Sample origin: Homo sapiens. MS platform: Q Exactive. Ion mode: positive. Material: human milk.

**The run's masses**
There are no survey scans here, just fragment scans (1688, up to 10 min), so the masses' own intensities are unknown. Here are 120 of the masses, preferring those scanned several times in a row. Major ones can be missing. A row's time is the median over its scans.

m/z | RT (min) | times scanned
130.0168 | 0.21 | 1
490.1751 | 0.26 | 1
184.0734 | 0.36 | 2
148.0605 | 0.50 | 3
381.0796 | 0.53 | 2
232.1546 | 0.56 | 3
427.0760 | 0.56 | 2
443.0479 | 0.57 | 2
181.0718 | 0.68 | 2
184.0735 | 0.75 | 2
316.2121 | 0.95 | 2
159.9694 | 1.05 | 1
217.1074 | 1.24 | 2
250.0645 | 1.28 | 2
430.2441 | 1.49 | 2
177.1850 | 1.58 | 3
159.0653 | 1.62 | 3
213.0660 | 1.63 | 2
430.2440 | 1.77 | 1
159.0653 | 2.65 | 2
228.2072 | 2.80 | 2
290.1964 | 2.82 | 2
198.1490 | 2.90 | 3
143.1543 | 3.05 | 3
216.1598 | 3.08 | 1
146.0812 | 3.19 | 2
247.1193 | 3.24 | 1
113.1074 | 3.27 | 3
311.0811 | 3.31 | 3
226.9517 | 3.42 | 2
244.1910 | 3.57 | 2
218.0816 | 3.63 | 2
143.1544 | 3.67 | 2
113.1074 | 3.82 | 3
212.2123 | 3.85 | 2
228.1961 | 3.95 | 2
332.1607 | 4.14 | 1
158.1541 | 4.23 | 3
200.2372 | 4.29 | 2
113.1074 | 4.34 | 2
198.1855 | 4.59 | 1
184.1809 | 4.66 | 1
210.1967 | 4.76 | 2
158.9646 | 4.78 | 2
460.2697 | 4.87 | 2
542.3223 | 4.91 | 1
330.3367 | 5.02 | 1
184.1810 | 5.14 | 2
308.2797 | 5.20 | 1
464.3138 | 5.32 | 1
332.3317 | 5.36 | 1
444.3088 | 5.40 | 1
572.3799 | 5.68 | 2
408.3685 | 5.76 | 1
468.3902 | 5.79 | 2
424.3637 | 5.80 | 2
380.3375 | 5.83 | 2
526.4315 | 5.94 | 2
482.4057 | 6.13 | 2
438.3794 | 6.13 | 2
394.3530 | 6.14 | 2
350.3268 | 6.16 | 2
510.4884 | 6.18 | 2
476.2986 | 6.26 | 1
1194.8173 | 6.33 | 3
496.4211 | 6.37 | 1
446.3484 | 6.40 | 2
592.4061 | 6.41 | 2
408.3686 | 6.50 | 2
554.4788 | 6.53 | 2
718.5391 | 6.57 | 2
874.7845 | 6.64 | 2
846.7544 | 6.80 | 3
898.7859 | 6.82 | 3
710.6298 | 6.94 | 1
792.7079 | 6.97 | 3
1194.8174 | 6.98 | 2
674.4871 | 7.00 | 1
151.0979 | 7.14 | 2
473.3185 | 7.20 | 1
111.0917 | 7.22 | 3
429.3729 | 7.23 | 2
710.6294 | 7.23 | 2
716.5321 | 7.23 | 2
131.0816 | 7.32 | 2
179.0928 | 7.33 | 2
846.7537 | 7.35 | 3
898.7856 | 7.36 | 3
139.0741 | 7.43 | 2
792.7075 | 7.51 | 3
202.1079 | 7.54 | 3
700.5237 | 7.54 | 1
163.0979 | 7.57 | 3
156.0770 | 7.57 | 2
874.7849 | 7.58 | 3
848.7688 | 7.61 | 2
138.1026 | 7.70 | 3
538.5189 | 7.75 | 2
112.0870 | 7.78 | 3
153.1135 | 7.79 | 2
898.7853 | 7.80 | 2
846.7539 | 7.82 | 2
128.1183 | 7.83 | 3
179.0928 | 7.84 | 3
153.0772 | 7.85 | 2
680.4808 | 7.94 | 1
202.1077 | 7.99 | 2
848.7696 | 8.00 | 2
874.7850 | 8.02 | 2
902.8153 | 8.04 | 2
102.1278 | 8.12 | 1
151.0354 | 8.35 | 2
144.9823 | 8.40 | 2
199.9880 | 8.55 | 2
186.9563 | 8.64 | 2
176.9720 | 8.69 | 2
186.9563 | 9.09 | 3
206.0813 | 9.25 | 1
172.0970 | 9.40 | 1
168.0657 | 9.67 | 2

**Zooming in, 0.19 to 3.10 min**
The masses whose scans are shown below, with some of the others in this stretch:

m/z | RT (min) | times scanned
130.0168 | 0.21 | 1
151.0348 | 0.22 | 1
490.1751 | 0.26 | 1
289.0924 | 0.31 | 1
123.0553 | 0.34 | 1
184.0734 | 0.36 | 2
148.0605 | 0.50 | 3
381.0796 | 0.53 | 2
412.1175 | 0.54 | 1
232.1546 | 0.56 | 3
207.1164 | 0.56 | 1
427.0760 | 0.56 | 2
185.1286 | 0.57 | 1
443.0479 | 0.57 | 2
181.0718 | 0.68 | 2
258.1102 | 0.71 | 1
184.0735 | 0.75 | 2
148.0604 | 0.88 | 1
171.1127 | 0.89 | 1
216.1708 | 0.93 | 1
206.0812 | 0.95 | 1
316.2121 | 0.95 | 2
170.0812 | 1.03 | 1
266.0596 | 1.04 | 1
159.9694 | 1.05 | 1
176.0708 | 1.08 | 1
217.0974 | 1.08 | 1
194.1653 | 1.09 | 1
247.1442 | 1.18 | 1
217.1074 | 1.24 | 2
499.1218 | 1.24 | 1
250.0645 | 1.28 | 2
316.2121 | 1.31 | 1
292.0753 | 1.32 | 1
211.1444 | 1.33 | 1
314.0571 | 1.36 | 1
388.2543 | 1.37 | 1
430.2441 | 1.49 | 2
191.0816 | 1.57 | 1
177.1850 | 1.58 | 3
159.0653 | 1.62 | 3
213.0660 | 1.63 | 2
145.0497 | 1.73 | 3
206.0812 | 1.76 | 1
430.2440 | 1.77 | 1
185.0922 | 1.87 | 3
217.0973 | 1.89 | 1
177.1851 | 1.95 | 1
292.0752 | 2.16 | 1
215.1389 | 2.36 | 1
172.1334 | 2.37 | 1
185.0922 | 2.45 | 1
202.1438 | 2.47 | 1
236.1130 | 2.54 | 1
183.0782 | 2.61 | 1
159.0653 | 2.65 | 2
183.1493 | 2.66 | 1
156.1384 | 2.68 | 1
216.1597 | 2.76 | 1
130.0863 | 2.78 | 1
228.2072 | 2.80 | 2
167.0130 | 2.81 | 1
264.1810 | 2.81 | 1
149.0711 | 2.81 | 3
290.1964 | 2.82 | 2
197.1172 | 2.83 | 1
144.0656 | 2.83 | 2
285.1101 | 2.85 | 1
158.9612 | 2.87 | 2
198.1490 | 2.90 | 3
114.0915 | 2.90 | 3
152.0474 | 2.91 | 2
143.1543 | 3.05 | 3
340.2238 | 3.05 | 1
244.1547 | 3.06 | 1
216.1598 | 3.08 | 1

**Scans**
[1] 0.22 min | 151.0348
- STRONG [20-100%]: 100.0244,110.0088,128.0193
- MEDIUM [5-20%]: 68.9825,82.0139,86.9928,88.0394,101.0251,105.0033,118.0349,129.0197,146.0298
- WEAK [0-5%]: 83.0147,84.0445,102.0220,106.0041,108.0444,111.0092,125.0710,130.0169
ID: Reads as magnesium adduct ion (MgC5H7N2O2+).

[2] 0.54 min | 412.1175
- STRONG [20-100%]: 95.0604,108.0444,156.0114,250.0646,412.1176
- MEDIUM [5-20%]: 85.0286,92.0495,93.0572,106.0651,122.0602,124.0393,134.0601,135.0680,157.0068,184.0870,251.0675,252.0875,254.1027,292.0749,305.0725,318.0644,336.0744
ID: Likely O=S(=O)(Nc1ccccn1)c1ccc(NC2OC(CO)C(O)C(O)C2O)cc1 (C17H21N3O7S, [M+H]+). Likely class: Benzene and substituted derivatives.
Assigned peaks: m/z 412.1176 precursor; m/z 318.0644 C12H16NO7S+ (*S(=O)(=O)c1ccc(NC2OC(CO)C(O)C(O)C2O)cc1); m/z 292.0749 C13H14N3O3S+; m/z 254.1027 C12H16NO5+ (*c1ccc(NC2OC(CO)C(O)C(O)C2O)cc1); m/z 252.0875 C12H14NO5+; m/z 250.0646 C11H12N3O2S+ (*Nc1ccc(S(=O)(=O)Nc2ccccn2)cc1); m/z 184.0870 C11H10N3+; m/z 157.0068 C5H5N2O2S+ (*S(=O)(=O)Nc1ccccn1); m/z 156.0114 C6H6NO2S+; m/z 134.0601 C8H8NO+; m/z 124.0393 C6H6NO2+; m/z 122.0602 C7H8NO+; m/z 108.0444 C6H6NO+; m/z 106.0651 C7H8N+; m/z 95.0604 C5H7N2+ (*Nc1ccccn1); m/z 93.0572 C6H7N+•; m/z 92.0495 C6H6N+; m/z 85.0286 C4H5O2+
Possible structures for C17H21N3O7S [M+H]+ (probability): O=S(=O)(Nc1ccccn1)c1ccc(NC2OC(CO)C(O)C(O)C2O)cc1 74%; something else 26%

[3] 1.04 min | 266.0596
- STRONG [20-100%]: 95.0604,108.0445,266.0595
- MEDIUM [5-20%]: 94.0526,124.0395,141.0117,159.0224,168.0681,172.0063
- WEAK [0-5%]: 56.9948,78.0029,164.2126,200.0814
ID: Tentatively 3-amino-4-hydroxy-N-pyridin-2-ylbenzenesulfonamide, Nc1cc(S(=O)(=O)Nc2ccccn2)ccc1O or a related isomer (C11H11N3O3S, [M+H]+).
Assigned peaks: m/z 266.0595 precursor; m/z 200.0814 C11H10N3O+ loss of H2O2S; m/z 172.0063 C6H6NO3S+ loss of C5H6N2; m/z 168.0681 C11H8N2+•; m/z 159.0224 C5H7N2O2S+; m/z 141.0117 C5H5N2OS+; m/z 124.0395 C6H6NO2+; m/z 108.0445 C6H6NO+; m/z 95.0604 C5H7N2+

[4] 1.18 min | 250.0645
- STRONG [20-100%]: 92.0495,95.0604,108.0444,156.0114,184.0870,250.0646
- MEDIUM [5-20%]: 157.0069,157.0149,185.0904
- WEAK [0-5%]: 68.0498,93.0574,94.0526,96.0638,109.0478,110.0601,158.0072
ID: Putatively Sulfapyridine (C11H11N3O2S, [M+H]+): c1(NS(=O)(=O)c2ccc(N)cc2)ccccn1. Belongs to Benzenoids > Benzene and substituted derivatives.
Assigned peaks: m/z 250.0646 precursor; m/z 184.0870 C11H10N3+ loss of H2O2S; m/z 157.0069 C5H5N2O2S+ (*S(=O)(=O)Nc1ccccn1); m/z 156.0114 C6H6NO2S+ (*S(=O)(=O)c1ccc(N)cc1); m/z 108.0444 C6H6NO+; m/z 95.0604 C5H7N2+ (*Nc1ccccn1); m/z 92.0495 C6H6N+ (*c1ccc(N)cc1)

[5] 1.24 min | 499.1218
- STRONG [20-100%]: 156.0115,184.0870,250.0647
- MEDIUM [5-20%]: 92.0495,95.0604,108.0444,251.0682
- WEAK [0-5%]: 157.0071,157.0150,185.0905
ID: Comes out with scan 4, and the two masses fit one molecule, C11H11N3O2S, as [M+H]+ there and [2M+H]+ here. Likely Sulfapyridine, Nc1ccc(S(=O)(=O)Nc2ccccn2)cc1 (C11H11N3O2S, [2M+H]+). This ion alone may not settle the call.
Assigned peaks: m/z 157.0071 C5H5N2O2S+ (*S(=O)(=O)Nc1ccccn1); m/z 156.0115 C6H6NO2S+ (*S(=O)(=O)c1ccc(N)cc1); m/z 108.0444 C6H6NO+; m/z 95.0604 C5H7N2+ (*Nc1ccccn1); m/z 92.0495 C6H6N+ (*c1ccc(N)cc1)

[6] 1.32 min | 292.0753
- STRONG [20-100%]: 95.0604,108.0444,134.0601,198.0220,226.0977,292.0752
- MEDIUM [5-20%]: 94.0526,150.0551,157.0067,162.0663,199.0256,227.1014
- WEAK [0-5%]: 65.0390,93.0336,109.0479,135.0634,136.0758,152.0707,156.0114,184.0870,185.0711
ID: [M+H]+ of C13H13N3O3S; best candidate, uncertain: CC(=O)Nc1ccc(S(=O)(=O)Nc2ccccn2)cc1. Likely class: Benzene and substituted derivatives.
Assigned peaks: m/z 292.0752 precursor; m/z 226.0977 C13H12N3O+ loss of H2O2S; m/z 198.0220 C8H8NO3S+ loss of C5H6N2; m/z 184.0870 C11H10N3+; m/z 162.0663 C8H8N3O+; m/z 157.0067 C5H5N2O2S+; m/z 156.0114 C6H6NO2S+; m/z 150.0551 C8H8NO2+; m/z 136.0758 C8H10NO+; m/z 134.0601 C8H8NO+; m/z 108.0444 C6H6NO+; m/z 95.0604 C5H7N2+; m/z 94.0526 C5H6N2+•; m/z 93.0336 C6H5O+; m/z 65.0390 C5H5+
Possible structures for C13H13N3O3S [M+H]+ (probability): CC(=O)Nc1ccc(S(=O)(=O)Nc2ccccn2)cc1 53%; something else 47%

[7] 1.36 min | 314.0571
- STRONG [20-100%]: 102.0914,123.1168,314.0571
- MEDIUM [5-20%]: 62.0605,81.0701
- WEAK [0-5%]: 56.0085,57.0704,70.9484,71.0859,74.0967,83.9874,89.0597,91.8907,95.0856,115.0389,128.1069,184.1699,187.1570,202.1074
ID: Comes out with scan 6, and together they fit one molecule, C13H13N3O3S, as [M+H]+ there and [M+Na]+ here. So this ion is probably C13H13N3NaO3S+.

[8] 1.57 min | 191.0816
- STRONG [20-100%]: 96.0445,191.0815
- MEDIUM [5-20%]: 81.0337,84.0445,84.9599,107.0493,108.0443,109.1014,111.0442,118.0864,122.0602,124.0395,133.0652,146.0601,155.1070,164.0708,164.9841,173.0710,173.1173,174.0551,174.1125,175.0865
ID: Composition C10H11N2O2+; not identified further.
Assigned peaks: m/z 191.0815 precursor; m/z 174.0551 C10H8NO2+ loss of NH3; m/z 173.0710 C10H9N2O+ loss of H2O; m/z 164.0708 C9H10NO2+ loss of HCN; m/z 146.0601 C9H8NO+ loss of CH3NO; m/z 133.0652 C9H9O+ loss of CH2N2O; m/z 124.0395 C6H6NO2+ loss of C4H5N; m/z 122.0602 C7H8NO+ loss of C3H3NO; m/z 111.0442 C6H7O2+ loss of C4H4N2; m/z 108.0443 C6H6NO+ loss of C4H5NO; m/z 107.0493 C7H7O+ loss of C3H4N2O; m/z 96.0445 C5H6NO+ loss of C5H5NO; m/z 84.0445 C4H6NO+; m/z 81.0337 C5H5O+

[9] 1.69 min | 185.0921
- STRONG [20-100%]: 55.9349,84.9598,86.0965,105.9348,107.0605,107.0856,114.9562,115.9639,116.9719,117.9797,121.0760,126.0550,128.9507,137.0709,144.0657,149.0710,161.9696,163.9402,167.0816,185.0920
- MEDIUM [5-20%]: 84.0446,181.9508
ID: Composition C8H13N2O3+; not identified further.
Assigned peaks: m/z 185.0920 precursor; m/z 167.0816 C8H11N2O2+ loss of H2O; m/z 149.0710 C8H9N2O+ loss of 2 H2O; m/z 144.0657 C6H10NO3+ loss of C2H3N; m/z 137.0709 C7H9N2O+ loss of CH4O2; m/z 126.0550 C6H8NO2+ loss of C2H5NO; m/z 121.0760 C7H9N2+ loss of CH2O2 + H2O; m/z 107.0605 C6H7N2+ loss of C2H6O3; m/z 86.0965 C5H12N+ loss of C3HNO3; m/z 84.0446 C4H6NO+
Possible structures for C8H12N2O3 [M+H]+ (probability): 4-pyrazin-2-ylbutane-1,2,3-triol, OCC(O)C(O)Cc1cnccn1 22%; 3-[3-(hydroxymethyl)pyrazin-2-yl]propane-1,2-diol, OCc1nccnc1CC(O)CO 6%; something else 72%

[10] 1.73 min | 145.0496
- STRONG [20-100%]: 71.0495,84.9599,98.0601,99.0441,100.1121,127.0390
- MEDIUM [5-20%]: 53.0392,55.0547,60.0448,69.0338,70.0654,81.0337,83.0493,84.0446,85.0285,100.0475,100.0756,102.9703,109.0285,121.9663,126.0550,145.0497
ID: Composition C6H9O4+; not identified further.
Assigned peaks: m/z 145.0497 precursor; m/z 127.0390 C6H7O3+ loss of H2O; m/z 109.0285 C6H5O2+ loss of 2 H2O; m/z 99.0441 C5H7O2+ loss of CH2O2; m/z 85.0285 C4H5O2+ loss of C2H4O2; m/z 83.0493 C5H7O+ loss of CH2O3; m/z 81.0337 C5H5O+ loss of CH2O2 + H2O; m/z 71.0495 C4H7O+ loss of C2H2O3; m/z 69.0338 C4H5O+ loss of C2H4O3; m/z 55.0547 C4H7+ loss of C2H2O4; m/z 53.0392 C4H5+ loss of C2H4O4

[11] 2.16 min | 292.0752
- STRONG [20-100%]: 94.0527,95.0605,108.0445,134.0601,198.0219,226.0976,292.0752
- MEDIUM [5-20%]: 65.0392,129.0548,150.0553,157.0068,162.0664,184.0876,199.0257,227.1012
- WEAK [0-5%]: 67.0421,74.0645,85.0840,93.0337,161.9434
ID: Tentatively CC(=O)Nc1ccc(S(=O)(=O)Nc2ccccn2)cc1 or a related isomer (C13H13N3O3S, [M+H]+). Likely class: Benzene and substituted derivatives.
Assigned peaks: m/z 292.0752 precursor; m/z 226.0976 C13H12N3O+ loss of H2O2S; m/z 198.0219 C8H8NO3S+ loss of C5H6N2; m/z 184.0876 C11H10N3+; m/z 162.0664 C8H8N3O+; m/z 157.0068 C5H5N2O2S+; m/z 150.0553 C8H8NO2+; m/z 134.0601 C8H8NO+; m/z 129.0548 C6H9O3+; m/z 108.0445 C6H6NO+; m/z 95.0605 C5H7N2+; m/z 94.0527 C5H6N2+•; m/z 93.0337 C6H5O+; m/z 65.0392 C5H5+
Possible structures for C13H13N3O3S [M+H]+ (probability): CC(=O)Nc1ccc(S(=O)(=O)Nc2ccccn2)cc1 49%; something else 51%

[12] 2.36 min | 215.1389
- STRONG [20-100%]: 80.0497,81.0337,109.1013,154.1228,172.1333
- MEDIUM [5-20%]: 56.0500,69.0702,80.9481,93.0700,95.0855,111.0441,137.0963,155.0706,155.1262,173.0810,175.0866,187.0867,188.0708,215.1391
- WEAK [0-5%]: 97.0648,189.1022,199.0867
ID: Ion formula probably C10H19N2O3+.
Assigned peaks: m/z 215.1391 precursor; m/z 172.1333 C9H18NO2+ loss of HNCO; m/z 155.0706 C8H11O3+ loss of C2H8N2; m/z 154.1228 C9H16NO+ loss of CH3NO2; m/z 137.0963 C9H13O+ loss of CH6N2O2; m/z 111.0441 C6H7O2+; m/z 109.1013 C8H13+; m/z 97.0648 C6H9O+; m/z 95.0855 C7H11+; m/z 93.0700 C7H9+; m/z 81.0337 C5H5O+; m/z 80.0497 C5H6N+; m/z 69.0702 C5H9+; m/z 56.0500 C3H6N+
Possible structures for C10H18N2O3 [M+H]+ (probability): Dethiobiotin, CC1NC(=O)NC1CCCCCC(=O)O 10%; something else 90%

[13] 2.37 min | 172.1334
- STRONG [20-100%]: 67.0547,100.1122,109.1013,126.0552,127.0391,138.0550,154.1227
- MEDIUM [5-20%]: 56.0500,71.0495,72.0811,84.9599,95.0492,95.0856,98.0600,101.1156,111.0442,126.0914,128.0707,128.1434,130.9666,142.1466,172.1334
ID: Composition C9H18NO2+; not identified further.
Assigned peaks: m/z 172.1334 precursor; m/z 154.1227 C9H16NO+ loss of H2O; m/z 109.1013 C8H13+ loss of CH5NO2; m/z 95.0856 C7H11+ loss of C2H7NO2; m/z 95.0492 C6H7O+; m/z 71.0495 C4H7O+; m/z 67.0547 C5H7+

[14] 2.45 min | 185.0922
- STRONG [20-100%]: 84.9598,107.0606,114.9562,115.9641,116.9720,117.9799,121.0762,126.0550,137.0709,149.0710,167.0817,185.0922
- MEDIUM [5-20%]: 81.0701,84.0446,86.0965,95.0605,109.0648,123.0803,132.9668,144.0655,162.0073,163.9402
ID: Composition C8H13N2O3+; not identified further.
Assigned peaks: m/z 185.0922 precursor; m/z 167.0817 C8H11N2O2+ loss of H2O; m/z 149.0710 C8H9N2O+ loss of 2 H2O; m/z 144.0655 C6H10NO3+ loss of C2H3N; m/z 137.0709 C7H9N2O+ loss of CH4O2; m/z 126.0550 C6H8NO2+ loss of C2H5NO; m/z 121.0762 C7H9N2+ loss of CH2O2 + H2O; m/z 109.0648 C7H9O+ loss of CH4N2O2; m/z 107.0606 C6H7N2+ loss of C2H6O3; m/z 95.0605 C5H7N2+ loss of C3H6O3; m/z 86.0965 C5H12N+ loss of C3HNO3; m/z 84.0446 C4H6NO+; m/z 81.0701 C6H9+
Possible structures for C8H12N2O3 [M+H]+ (probability): 4-pyrazin-2-ylbutane-1,2,3-triol, OCC(O)C(O)Cc1cnccn1 22%; 3-[3-(hydroxymethyl)pyrazin-2-yl]propane-1,2-diol, OCc1nccnc1CC(O)CO 6%; something else 72%

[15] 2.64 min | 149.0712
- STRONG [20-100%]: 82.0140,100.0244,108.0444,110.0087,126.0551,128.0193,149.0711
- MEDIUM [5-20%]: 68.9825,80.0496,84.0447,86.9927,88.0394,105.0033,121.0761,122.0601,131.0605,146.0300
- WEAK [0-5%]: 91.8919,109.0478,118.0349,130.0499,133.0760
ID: Ion formula probably C8H9N2O+. This scan alone may not settle the call. Much of the strong signal is not assigned to this ion.

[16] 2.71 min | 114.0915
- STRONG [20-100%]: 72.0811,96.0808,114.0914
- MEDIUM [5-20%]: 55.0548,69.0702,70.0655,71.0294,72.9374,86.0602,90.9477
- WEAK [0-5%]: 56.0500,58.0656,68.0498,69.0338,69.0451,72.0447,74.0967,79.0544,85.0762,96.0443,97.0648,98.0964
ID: Composition C6H12NO+; not identified further.
Assigned peaks: m/z 114.0914 precursor; m/z 97.0648 C6H9O+ loss of NH3; m/z 96.0808 C6H10N+ loss of H2O; m/z 86.0602 C4H8NO+ loss of C2H4; m/z 79.0544 C6H7+ loss of H2O + NH3; m/z 72.0811 C4H10N+ loss of C2H2O; m/z 70.0655 C4H8N+ loss of C2H4O; m/z 69.0702 C5H9+ loss of CH3NO; m/z 69.0338 C4H5O+ loss of C2H7N; m/z 68.0498 C4H6N+ loss of C2H6O; m/z 58.0656 C3H8N+ loss of C3H4O; m/z 56.0500 C3H6N+ loss of C3H6O; m/z 55.0548 C4H7+ loss of C2H5NO

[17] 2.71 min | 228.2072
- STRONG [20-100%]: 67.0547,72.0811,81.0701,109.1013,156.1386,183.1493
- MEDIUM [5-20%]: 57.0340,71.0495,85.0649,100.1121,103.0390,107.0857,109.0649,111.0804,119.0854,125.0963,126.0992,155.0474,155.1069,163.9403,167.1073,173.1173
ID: Ion formula probably C12H26N3O+. This scan alone may not settle the call.
Assigned peaks: m/z 183.1493 C10H19N2O+ loss of C2H7N; m/z 156.1386 C9H18NO+ loss of C3H8N2; m/z 125.0963 C8H13O+; m/z 119.0854 C9H11+; m/z 111.0804 C7H11O+; m/z 109.1013 C8H13+; m/z 109.0649 C7H9O+; m/z 107.0857 C8H11+; m/z 100.1121 C6H14N+; m/z 85.0649 C5H9O+; m/z 81.0701 C6H9+; m/z 72.0811 C4H10N+; m/z 71.0495 C4H7O+; m/z 67.0547 C5H7+; m/z 57.0340 C3H5O+

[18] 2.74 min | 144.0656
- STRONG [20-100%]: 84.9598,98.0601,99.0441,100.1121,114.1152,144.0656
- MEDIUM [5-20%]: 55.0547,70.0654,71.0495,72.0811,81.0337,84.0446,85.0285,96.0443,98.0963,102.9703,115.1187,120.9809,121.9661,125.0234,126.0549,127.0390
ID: Composition C6H10NO3+; not identified further. Much of the strong signal is not assigned to this ion.

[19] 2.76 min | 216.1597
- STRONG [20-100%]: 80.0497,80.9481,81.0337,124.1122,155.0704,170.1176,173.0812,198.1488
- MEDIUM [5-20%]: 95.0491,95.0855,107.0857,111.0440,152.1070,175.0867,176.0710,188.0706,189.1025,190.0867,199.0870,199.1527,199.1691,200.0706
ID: Ion formula probably C11H22NO3+.
Assigned peaks: m/z 198.1488 C11H20NO2+ loss of H2O; m/z 170.1176 C9H16NO2+ loss of C2H6O; m/z 152.1070 C9H14NO+; m/z 124.1122 C8H14N+ loss of C3H8O3; m/z 111.0440 C6H7O2+; m/z 107.0857 C8H11+; m/z 95.0855 C7H11+; m/z 95.0491 C6H7O+; m/z 81.0337 C5H5O+; m/z 80.0497 C5H6N+

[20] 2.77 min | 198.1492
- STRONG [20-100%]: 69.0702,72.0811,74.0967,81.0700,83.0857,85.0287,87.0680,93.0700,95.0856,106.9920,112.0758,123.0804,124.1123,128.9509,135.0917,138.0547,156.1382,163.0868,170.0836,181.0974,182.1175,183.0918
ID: Ion formula probably C11H20NO2+.
Assigned peaks: m/z 182.1175 C10H16NO2+ loss of CH4; m/z 156.1382 C9H18NO+ loss of C2H2O; m/z 124.1123 C8H14N+ loss of C3H6O2; m/z 123.0804 C8H11O+ loss of C3H9NO; m/z 112.0758 C6H10NO+ loss of C5H10O; m/z 95.0856 C7H11+; m/z 93.0700 C7H9+; m/z 85.0287 C4H5O2+; m/z 83.0857 C6H11+; m/z 81.0700 C6H9+; m/z 74.0967 C4H12N+; m/z 72.0811 C4H10N+; m/z 69.0702 C5H9+
Possible structures (probability): Dihydroactinidiolide, CC1(C)CCCC2(C)OC(=O)C=C12 as [M+NH4]+ 20%; 4,4-dipropylpiperidine-2,6-dione, CCCC1(CCC)CC(=O)NC(=O)C1 as [M+H]+ 3%; something else 77%

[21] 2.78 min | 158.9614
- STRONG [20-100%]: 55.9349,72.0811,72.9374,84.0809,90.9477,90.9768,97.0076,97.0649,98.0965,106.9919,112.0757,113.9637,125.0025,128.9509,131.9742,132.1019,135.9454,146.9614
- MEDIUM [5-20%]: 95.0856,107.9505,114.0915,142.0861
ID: Likely salt cluster ion.

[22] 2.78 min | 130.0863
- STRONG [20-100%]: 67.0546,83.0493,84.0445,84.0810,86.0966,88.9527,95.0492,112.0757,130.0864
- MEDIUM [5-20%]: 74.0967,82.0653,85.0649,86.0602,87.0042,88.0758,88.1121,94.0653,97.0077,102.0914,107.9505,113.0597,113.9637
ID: Likely formula C6H11NO2 ([M+H]+, ion C6H12NO2+).
Assigned peaks: m/z 130.0864 precursor; m/z 113.0597 C6H9O2+ loss of NH3; m/z 112.0757 C6H10NO+ loss of H2O; m/z 102.0914 C5H12NO+ loss of CO; m/z 95.0492 C6H7O+ loss of H2O + NH3; m/z 94.0653 C6H8N+ loss of 2 H2O; m/z 88.0758 C4H10NO+ loss of C2H2O; m/z 86.0966 C5H12N+ loss of CO2; m/z 86.0602 C4H8NO+ loss of C2H4O; m/z 85.0649 C5H9O+ loss of CH3NO; m/z 84.0810 C5H10N+ loss of CH2O2; m/z 84.0445 C4H6NO+ loss of C2H6O; m/z 83.0493 C5H7O+ loss of CH5NO; m/z 82.0653 C5H8N+ loss of CH4O2; m/z 74.0967 C4H12N+ loss of C2O2; m/z 67.0546 C5H7+ loss of CH5NO2

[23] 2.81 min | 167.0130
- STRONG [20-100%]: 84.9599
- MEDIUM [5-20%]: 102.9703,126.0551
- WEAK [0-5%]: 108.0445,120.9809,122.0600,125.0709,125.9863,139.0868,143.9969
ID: Reads as calcium adduct ion (CaC5H7N2O2+).

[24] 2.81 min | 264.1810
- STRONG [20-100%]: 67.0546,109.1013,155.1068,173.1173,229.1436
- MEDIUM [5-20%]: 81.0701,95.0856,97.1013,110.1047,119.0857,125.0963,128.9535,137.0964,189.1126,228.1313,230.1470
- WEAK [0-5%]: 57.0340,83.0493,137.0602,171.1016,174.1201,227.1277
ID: Tentatively the lipid MG 9:1;O (C12H22O5, [M+NH4]+).
Assigned peaks: m/z 229.1436 C12H21O4+ loss of H2O + NH3; m/z 189.1126 C9H17O4+ loss of C3H9NO; m/z 173.1173 C9H17O3+ loss of C3H9NO2; m/z 171.1016 C9H15O3+; m/z 155.1068 C9H15O2+; m/z 137.0964 C9H13O+; m/z 125.0963 C8H13O+; m/z 119.0857 C9H11+; m/z 109.1013 C8H13+; m/z 97.1013 C7H13+; m/z 95.0856 C7H11+; m/z 83.0493 C5H7O+; m/z 81.0701 C6H9+; m/z 67.0546 C5H7+

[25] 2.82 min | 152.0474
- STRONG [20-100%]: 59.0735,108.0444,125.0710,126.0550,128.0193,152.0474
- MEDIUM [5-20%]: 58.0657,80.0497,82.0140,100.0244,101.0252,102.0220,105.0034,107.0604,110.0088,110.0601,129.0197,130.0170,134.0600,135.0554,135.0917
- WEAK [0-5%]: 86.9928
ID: By mass alone: 108.0444 C6H6NO+, 80.0497 C5H6N+, 58.0657 C3H8N+.

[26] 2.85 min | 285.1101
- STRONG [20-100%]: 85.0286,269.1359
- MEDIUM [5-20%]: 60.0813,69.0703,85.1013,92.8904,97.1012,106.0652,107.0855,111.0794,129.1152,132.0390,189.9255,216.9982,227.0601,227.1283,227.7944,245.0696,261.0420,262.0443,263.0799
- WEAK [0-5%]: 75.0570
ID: Appears at about the same time as scan 24, and the two masses fit one molecule, C12H22O5, as [M+NH4]+ there and [M+K]+ here. Tentatively the lipid MG 9:1;O (C12H22O5, [M+K]+). This ion alone may not settle the call.
Assigned peaks: m/z 227.1283 C12H19O4+; m/z 107.0855 C8H11+; m/z 97.1012 C7H13+; m/z 85.1013 C6H13+; m/z 85.0286 C4H5O2+; m/z 69.0703 C5H9+

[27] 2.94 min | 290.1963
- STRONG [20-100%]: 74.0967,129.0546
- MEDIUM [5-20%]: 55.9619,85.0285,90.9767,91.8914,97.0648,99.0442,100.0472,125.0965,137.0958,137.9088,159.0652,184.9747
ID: Ion formula probably C14H28NO5+. This scan alone may not settle the call.
Assigned peaks: m/z 159.0652 C7H11O4+; m/z 137.0958 C9H13O+; m/z 129.0546 C6H9O3+; m/z 125.0965 C8H13O+; m/z 99.0442 C5H7O2+; m/z 97.0648 C6H9O+; m/z 85.0285 C4H5O2+; m/z 74.0967 C4H12N+

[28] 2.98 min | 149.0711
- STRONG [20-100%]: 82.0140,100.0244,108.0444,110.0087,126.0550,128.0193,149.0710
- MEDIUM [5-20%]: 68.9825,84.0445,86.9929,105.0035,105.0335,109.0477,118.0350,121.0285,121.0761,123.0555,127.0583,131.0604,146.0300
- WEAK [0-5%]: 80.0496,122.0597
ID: Ion formula probably C8H9N2O+. This scan alone may not settle the call. Much of the strong signal is not assigned to this ion.

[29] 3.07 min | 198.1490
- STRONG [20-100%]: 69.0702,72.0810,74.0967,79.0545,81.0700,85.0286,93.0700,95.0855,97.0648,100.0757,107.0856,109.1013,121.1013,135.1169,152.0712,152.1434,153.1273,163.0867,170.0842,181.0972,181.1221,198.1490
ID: Ion formula probably C11H20NO2+.
Assigned peaks: m/z 198.1490 precursor; m/z 181.1221 C11H17O2+ loss of NH3; m/z 153.1273 C10H17O+ loss of CH3NO; m/z 152.1434 C10H18N+ loss of CH2O2; m/z 135.1169 C10H15+ loss of CH5NO2; m/z 121.1013 C9H13+ loss of C2H7NO2; m/z 109.1013 C8H13+ loss of C3H7NO2; m/z 107.0856 C8H11+ loss of C3H9NO2; m/z 100.0757 C5H10NO+ loss of C6H10O; m/z 97.0648 C6H9O+; m/z 95.0855 C7H11+; m/z 93.0700 C7H9+; m/z 85.0286 C4H5O2+; m/z 81.0700 C6H9+; m/z 79.0545 C6H7+; m/z 74.0967 C4H12N+; m/z 72.0810 C4H10N+; m/z 69.0702 C5H9+

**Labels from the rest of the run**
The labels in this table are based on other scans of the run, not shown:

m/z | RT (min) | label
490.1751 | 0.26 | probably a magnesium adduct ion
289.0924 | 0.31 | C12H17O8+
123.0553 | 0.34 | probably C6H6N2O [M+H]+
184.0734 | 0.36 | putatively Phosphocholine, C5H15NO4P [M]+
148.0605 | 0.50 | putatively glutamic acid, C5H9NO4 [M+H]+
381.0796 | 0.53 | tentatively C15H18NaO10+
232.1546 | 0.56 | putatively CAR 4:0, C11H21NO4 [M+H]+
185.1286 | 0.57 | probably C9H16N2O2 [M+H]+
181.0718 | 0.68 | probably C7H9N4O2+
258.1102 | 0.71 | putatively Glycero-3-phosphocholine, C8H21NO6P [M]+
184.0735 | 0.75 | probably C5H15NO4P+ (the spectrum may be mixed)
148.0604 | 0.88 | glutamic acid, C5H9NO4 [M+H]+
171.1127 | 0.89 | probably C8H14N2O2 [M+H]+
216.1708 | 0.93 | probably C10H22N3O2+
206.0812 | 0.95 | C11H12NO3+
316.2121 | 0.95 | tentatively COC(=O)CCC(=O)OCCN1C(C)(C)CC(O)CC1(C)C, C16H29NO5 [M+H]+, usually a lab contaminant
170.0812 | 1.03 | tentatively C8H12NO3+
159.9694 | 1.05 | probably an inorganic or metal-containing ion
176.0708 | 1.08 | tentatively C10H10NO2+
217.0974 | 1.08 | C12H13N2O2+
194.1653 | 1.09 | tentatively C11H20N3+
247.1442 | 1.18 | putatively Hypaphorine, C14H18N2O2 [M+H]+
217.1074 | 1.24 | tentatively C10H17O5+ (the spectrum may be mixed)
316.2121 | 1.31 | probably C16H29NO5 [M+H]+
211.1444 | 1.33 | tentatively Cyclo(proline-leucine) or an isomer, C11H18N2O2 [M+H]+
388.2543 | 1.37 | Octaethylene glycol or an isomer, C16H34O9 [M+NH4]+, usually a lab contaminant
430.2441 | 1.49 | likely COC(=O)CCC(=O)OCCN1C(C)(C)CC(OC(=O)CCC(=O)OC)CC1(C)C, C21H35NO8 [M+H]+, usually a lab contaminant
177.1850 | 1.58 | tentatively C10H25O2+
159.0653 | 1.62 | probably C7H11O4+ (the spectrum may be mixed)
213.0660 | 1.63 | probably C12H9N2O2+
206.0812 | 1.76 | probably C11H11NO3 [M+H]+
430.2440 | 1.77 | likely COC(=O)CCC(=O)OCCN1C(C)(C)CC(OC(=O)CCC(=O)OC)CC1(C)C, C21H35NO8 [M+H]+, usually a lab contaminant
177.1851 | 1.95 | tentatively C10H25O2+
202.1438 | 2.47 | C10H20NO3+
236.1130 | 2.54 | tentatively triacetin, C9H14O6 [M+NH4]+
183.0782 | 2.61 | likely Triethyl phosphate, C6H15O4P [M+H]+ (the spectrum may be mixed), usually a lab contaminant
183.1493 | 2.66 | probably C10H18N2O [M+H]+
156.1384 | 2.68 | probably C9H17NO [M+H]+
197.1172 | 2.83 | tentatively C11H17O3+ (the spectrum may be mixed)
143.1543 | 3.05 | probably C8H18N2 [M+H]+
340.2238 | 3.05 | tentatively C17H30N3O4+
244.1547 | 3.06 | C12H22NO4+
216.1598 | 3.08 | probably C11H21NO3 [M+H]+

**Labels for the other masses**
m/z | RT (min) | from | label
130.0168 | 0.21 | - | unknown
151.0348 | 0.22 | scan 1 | probably a magnesium adduct ion
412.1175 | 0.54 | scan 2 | likely O=S(=O)(Nc1ccccn1)c1ccc(NC2OC(CO)C(O)C(O)C2O)cc1, C17H21N3O7S [M+H]+
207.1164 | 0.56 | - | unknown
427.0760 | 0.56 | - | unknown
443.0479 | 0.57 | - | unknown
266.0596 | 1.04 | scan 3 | tentatively 3-amino-4-hydroxy-N-pyridin-2-ylbenzenesulfonamide or an isomer, C11H11N3O3S [M+H]+
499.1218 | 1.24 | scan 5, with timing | probably [2M+H]+ of the molecule that gives 250.0645 (putatively Sulfapyridine), often an added standard
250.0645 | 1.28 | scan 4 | putatively Sulfapyridine, C11H11N3O2S [M+H]+, often an added standard
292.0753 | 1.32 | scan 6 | tentatively CC(=O)Nc1ccc(S(=O)(=O)Nc2ccccn2)cc1, C13H13N3O3S [M+H]+
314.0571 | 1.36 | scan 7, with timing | probably [M+Na]+ of the molecule that gives 292.0753 (tentatively CC(=O)Nc1ccc(S(=O)(=O)Nc2ccccn2)cc1)
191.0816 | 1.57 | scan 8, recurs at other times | C10H11N2O2+ (perhaps background, or a peak's tail)
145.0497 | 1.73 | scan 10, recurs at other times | C6H9O4+ (perhaps background, or a peak's tail)
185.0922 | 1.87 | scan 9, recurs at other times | C8H13N2O3+ (perhaps background, or a peak's tail)
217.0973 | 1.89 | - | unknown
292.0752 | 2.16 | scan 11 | tentatively CC(=O)Nc1ccc(S(=O)(=O)Nc2ccccn2)cc1 or an isomer, C13H13N3O3S [M+H]+
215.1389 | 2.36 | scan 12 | tentatively C10H19N2O3+
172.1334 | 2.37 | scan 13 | C9H18NO2+
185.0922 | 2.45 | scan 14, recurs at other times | C8H13N2O3+ (perhaps background, or a peak's tail)
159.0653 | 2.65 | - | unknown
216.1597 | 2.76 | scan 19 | tentatively C11H22NO3+
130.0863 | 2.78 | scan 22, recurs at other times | probably C6H11NO2 [M+H]+ (perhaps background, or a peak's tail)
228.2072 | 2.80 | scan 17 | tentatively C12H26N3O+
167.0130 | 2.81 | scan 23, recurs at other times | probably a calcium adduct ion (perhaps background, or a peak's tail)
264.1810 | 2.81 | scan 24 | tentatively MG 9:1;O, C12H22O5 [M+NH4]+
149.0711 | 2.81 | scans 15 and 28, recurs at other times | tentatively C8H9N2O+ (the spectrum may be mixed) (perhaps background, or a peak's tail)
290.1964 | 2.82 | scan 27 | tentatively C14H28NO5+
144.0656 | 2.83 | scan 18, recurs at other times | probably C6H10NO3+ (the spectrum may be mixed) (perhaps background, or a peak's tail)
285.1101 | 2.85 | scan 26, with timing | probably [M+K]+ of the molecule that gives 264.1810 (tentatively MG 9:1;O)
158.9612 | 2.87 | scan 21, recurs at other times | probably a salt cluster ion (perhaps background, or a peak's tail)
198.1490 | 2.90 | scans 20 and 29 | tentatively C11H20NO2+
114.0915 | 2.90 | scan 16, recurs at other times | C6H12NO+ (perhaps background, or a peak's tail)
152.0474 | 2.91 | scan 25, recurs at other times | unknown (perhaps background, or a peak's tail)

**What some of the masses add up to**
- At 1.28 min, 2 masses probably come from one molecule, putatively Sulfapyridine (C11H11N3O2S), often an added standard: 250.0645 [M+H]+ and 499.1218 [2M+H]+.
- At 1.32 min, 2 masses probably come from one molecule, tentatively CC(=O)Nc1ccc(S(=O)(=O)Nc2ccccn2)cc1 (C13H13N3O3S): 292.0753 [M+H]+ and 314.0571 [M+Na]+.
- At 2.81 min, 2 masses probably come from one molecule, tentatively MG 9:1;O (C12H22O5): 264.1810 [M+NH4]+ and 285.1101 [M+K]+.